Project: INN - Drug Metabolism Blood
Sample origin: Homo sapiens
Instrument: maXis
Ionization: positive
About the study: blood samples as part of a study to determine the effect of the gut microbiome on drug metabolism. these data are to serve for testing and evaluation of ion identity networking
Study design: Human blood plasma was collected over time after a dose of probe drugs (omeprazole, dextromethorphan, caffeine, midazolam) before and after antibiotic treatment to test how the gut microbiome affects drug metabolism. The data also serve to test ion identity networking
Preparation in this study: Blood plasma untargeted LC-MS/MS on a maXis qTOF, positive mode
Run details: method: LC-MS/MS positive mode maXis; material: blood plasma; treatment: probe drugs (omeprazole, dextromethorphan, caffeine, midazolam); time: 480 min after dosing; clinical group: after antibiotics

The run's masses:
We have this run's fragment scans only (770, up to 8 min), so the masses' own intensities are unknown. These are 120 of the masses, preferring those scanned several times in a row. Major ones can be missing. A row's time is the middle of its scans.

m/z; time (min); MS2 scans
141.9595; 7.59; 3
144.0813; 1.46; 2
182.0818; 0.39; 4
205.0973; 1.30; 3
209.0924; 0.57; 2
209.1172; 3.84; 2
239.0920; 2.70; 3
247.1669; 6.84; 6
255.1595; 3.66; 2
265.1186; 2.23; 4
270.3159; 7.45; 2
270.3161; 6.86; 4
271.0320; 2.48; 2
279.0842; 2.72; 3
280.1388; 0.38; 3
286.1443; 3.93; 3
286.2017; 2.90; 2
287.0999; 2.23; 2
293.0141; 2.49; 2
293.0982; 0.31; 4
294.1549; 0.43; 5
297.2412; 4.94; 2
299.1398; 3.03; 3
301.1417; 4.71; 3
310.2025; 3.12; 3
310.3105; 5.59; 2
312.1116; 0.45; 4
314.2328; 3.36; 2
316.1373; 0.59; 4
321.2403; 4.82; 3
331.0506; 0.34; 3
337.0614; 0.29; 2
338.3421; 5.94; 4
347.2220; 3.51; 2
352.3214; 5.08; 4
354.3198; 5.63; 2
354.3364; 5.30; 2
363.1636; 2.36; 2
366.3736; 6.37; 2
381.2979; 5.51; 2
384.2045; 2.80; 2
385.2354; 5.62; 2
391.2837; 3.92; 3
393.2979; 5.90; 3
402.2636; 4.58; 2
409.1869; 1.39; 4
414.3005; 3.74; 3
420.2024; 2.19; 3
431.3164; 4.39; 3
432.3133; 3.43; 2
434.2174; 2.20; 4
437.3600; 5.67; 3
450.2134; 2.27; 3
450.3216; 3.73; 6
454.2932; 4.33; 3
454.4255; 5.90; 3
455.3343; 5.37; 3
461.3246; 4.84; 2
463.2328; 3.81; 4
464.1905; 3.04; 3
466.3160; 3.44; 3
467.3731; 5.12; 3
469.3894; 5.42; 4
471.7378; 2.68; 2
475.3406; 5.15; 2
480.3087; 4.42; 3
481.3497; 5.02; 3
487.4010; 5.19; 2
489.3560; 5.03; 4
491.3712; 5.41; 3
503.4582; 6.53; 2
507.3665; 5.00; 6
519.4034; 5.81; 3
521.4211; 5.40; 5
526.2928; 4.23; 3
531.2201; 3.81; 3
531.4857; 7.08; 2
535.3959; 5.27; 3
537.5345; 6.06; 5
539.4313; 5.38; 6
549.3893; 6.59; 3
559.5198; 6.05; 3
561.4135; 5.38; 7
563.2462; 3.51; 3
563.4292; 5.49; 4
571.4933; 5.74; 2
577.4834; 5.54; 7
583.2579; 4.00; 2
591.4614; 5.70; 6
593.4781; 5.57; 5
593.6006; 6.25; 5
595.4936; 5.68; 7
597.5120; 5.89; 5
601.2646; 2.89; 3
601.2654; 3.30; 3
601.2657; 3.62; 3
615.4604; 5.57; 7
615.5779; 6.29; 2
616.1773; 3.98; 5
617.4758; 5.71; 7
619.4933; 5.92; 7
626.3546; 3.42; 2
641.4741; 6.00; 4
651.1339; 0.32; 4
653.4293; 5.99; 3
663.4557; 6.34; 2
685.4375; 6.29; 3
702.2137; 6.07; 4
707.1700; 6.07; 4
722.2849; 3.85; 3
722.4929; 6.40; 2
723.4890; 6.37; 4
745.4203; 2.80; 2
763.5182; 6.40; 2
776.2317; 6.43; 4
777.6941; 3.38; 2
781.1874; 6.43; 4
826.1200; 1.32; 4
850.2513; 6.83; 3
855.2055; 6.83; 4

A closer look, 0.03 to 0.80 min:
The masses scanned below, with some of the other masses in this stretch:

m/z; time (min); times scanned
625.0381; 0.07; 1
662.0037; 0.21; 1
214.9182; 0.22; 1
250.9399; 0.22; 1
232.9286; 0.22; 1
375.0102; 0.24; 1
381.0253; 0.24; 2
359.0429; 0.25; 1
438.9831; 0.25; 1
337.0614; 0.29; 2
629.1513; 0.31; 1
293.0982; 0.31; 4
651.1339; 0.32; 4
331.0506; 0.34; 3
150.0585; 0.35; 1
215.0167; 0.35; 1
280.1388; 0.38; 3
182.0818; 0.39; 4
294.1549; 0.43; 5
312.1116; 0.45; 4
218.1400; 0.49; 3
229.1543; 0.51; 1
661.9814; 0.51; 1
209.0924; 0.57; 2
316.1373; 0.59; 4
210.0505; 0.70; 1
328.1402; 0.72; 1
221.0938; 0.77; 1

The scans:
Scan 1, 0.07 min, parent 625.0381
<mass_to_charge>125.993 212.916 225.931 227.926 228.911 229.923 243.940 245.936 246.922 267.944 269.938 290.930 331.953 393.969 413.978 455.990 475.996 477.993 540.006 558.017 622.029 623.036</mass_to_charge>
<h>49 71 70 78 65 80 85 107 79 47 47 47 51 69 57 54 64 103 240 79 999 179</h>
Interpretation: Likely inorganic or metal-containing ion.

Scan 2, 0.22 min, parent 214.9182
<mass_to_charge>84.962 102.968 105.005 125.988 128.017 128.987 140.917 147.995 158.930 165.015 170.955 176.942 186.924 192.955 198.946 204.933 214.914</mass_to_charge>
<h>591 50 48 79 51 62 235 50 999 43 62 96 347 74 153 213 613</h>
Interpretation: Likely inorganic or metal-containing ion.

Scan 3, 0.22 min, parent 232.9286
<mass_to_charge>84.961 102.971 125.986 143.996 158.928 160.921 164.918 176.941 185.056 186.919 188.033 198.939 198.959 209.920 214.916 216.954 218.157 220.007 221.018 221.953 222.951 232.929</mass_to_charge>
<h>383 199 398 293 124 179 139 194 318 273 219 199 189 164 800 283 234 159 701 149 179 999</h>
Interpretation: Likely inorganic or metal-containing ion. This scan alone may not settle the call.

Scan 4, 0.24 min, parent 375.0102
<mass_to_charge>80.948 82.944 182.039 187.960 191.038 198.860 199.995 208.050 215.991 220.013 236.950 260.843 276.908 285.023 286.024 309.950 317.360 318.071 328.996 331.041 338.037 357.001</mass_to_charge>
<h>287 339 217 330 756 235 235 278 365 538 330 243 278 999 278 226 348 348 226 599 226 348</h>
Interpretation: Ranked ion formulas (unconfirmed): C13H12FN2O6S2+, score 0.26; C16H11N2O5S2+, score 0.12. Losses from the precursor: H2O to 357.001.

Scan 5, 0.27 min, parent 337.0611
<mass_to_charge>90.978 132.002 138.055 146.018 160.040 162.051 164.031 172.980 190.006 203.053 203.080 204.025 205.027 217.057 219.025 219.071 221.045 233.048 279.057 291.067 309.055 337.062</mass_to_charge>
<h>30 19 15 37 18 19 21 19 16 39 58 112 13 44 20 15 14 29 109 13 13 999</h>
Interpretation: Ranked ion formulas (unconfirmed): C13H13N4O5S+, score 0.17.

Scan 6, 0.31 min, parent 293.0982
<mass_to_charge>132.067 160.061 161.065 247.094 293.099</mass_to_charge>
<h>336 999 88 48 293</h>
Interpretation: Losses: CH2O2 (formic acid (or H2O + CO)) to 247.094. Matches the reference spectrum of EDTA. Formula C10H16N2O8, ion [M+H]+, structure O=C(O)CN(CCN(CC(=O)O)CC(=O)O)CC(=O)O. Isomers are not excluded.

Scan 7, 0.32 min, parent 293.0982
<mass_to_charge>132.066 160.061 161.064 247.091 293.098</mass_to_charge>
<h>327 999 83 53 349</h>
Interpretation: Peaks explained: 160.061 C6H10NO4+, 132.066 C5H10NO3+. C10H16N2O8, seen as [M+H]+; assigned to EDTA, O=C(O)CN(CCN(CC(=O)O)CC(=O)O)CC(=O)O.
Candidates for C10H16N2O8 [M+H]+, with the chance of each: EDTA, O=C(O)CN(CCN(CC(=O)O)CC(=O)O)CC(=O)O (94%); not listed (6%)

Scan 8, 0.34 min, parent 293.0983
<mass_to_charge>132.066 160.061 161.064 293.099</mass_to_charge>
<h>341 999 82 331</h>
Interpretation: Assigned ions: 160.061 C6H10NO4+, 132.066 C5H10NO3+. Putatively EDTA (C10H16N2O8, [M+H]+): O=C(O)CN(CCN(CC(=O)O)CC(=O)O)CC(=O)O

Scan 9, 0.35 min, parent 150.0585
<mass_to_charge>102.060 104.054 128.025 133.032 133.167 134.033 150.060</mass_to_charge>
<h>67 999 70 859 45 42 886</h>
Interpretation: Likely Methionine, CSCCC(N)C(=O)O (C5H11NO2S, [M+H]+).
Candidates for C5H11NO2S [M+H]+, with the chance of each: Methionine, CSCCC(N)C(=O)O (89%); not listed (11%)

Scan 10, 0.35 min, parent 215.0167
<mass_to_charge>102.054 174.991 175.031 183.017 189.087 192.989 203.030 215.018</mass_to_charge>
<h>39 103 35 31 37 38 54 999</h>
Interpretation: Tentative composition C6H8NaO7+. This scan alone may not settle the call.

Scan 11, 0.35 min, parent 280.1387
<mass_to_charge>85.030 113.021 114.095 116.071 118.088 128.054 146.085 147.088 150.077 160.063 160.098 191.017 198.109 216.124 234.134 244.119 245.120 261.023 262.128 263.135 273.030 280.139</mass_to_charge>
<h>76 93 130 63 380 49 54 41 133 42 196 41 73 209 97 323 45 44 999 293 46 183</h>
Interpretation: Assigned ions: 262.128 C11H20NO6+, 244.119 C11H18NO5+, 216.124 C10H18NO4+, 160.098 C7H14NO3+, 150.077 C5H12NO4+, 118.088 C5H12NO2+. Ion C11H22NO7+, likely [M+H]+ of C11H21NO7; structure open.
Candidates for C11H21NO7 [M+H]+, with the chance of each: N-(1-Deoxy-1-fructosyl)valine, CC(C)C(NCC1(O)OC(CO)C(O)C1O)C(=O)O (7%); CC(C)C(NC(C=O)C(O)C(O)C(O)CO)C(=O)O (7%); N-(1-deoxy-fructopyranos-1-yl)-valine betaine, CC(C)C(NCC1(O)OCC(O)C(O)C1O)C(=O)O (4%); not listed (82%)

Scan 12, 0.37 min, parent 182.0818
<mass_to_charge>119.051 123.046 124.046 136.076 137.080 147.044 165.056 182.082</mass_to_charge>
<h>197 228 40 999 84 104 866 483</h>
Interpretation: C9H11NO3, seen as [M+H]+. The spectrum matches Tyrosine, c1(O)ccc(CC(N)C(=O)O)cc1 (MSI level 2).

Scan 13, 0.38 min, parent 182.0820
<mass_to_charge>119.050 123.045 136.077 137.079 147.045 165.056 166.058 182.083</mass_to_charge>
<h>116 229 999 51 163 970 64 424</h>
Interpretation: Losses: H3N (ammonia) to 165.056, CH2O2 (formic acid (or H2O + CO)) to 136.077. Characteristic ions: 136.077 tyrosine immonium. Putatively Tyrosine (C9H11NO3, [M+H]+): NC(Cc1ccc(O)cc1)C(=O)O

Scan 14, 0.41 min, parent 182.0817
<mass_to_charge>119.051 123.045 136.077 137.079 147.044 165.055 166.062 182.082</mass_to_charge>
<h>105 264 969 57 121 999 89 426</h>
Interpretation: Fragments: 165.055 C9H9O3+, 147.044 C9H7O2+, 136.077 C8H10NO+, 123.045 C7H7O2+. [M+H]+ of Tyrosine (C9H11NO3); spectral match. c1cc(CC(N)C(=O)O)ccc1O

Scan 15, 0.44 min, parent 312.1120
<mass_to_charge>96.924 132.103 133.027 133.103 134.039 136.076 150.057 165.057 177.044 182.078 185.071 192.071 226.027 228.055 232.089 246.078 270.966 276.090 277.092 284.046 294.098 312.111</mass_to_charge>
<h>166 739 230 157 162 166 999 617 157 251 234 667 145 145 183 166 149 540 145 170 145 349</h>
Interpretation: Ranked ion formulas (unconfirmed): C11H22NO7S+, score 0.22. Losses from the precursor: 2 H2O to 276.090, C6H10O5 to 150.057.

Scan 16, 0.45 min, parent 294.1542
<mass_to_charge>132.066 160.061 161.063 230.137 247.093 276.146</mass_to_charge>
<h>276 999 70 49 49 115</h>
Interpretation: Assigned ions: 276.146 C12H22NO6+, 230.137 C11H20NO4+, 160.061 C6H10NO4+, 132.066 C5H10NO3+. Ion C12H24NO7+, likely [M+H]+ of C12H23NO7; structure open.

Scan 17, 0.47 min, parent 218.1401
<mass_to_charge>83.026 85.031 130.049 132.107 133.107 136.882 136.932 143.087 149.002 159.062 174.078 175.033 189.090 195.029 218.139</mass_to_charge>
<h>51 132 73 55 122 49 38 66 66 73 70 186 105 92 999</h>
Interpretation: The ion is C10H20NO4+. This scan alone may not settle the call.

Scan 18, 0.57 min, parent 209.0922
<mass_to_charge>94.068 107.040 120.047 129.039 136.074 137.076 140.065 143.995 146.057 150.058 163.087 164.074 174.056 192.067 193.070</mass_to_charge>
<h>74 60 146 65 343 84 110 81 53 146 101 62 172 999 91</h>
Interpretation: Neutral losses: H3N (ammonia) to 192.067. C10H12N2O3, seen as [M+H]+. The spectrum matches Kynurenine, Nc1ccccc1C(=O)CC(N)C(=O)O (MSI level 2).

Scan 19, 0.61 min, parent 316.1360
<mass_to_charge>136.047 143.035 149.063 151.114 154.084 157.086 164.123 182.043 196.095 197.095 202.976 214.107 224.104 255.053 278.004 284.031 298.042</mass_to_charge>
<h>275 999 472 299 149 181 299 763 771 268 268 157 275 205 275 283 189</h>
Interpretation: Tentative composition C12H23NNaO7+. This scan alone may not settle the call.

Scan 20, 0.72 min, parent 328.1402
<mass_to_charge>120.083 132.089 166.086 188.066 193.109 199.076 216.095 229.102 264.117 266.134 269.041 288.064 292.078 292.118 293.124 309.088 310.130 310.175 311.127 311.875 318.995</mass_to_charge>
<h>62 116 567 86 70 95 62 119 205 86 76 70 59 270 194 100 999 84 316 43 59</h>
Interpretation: Assigned ions: 310.130 C15H20NO6+, 166.086 C9H12NO2+. Tentative composition C15H22NO7+.

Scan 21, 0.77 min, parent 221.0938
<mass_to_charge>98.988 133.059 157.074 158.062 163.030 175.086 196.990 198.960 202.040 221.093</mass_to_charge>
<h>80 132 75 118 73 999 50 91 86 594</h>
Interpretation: Ranked ion formulas (unconfirmed): C11H13N2O3+, score 0.80. If right, neutral C11H12N2O3, [M+H]+. Assuming C11H13N2O3+: assigned ions: 175.086 C10H11N2O+, 158.062 C10H8NO+.

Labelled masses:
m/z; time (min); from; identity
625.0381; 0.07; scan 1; probably an inorganic or metal-containing ion
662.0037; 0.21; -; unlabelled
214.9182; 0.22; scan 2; probably an inorganic or metal-containing ion
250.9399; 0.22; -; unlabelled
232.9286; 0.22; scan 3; probably an inorganic or metal-containing ion
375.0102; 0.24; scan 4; unlabelled
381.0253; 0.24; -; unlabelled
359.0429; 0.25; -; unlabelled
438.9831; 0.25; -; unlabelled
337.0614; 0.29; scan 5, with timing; probably [M+2Na-H]+ of the molecule that gives 293.0982 (putatively EDTA), usually a lab contaminant
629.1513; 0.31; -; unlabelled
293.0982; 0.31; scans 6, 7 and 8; putatively EDTA, C10H16N2O8 [M+H]+, usually a lab contaminant
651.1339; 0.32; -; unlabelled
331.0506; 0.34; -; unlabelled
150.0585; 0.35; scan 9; likely Methionine, C5H11NO2S [M+H]+
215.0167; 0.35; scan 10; tentatively C6H8NaO7+
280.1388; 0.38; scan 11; probably C11H21NO7 [M+H]+
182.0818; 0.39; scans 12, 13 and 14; putatively Tyrosine, C9H11NO3 [M+H]+
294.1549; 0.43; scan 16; probably C12H23NO7 [M+H]+
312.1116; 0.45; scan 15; unlabelled
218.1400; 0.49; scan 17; probably C10H20NO4+
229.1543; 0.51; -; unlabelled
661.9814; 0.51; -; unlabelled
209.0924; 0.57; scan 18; putatively Kynurenine, C10H12N2O3 [M+H]+
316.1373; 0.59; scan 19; tentatively C12H23NNaO7+
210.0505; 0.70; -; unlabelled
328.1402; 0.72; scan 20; tentatively C15H22NO7+
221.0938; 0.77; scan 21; unlabelled

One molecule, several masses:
- At 0.31 min, 2 masses probably come from one molecule, putatively EDTA (C10H16N2O8), usually a lab contaminant: 293.0982 [M+H]+ and 337.0614 [M+2Na-H]+.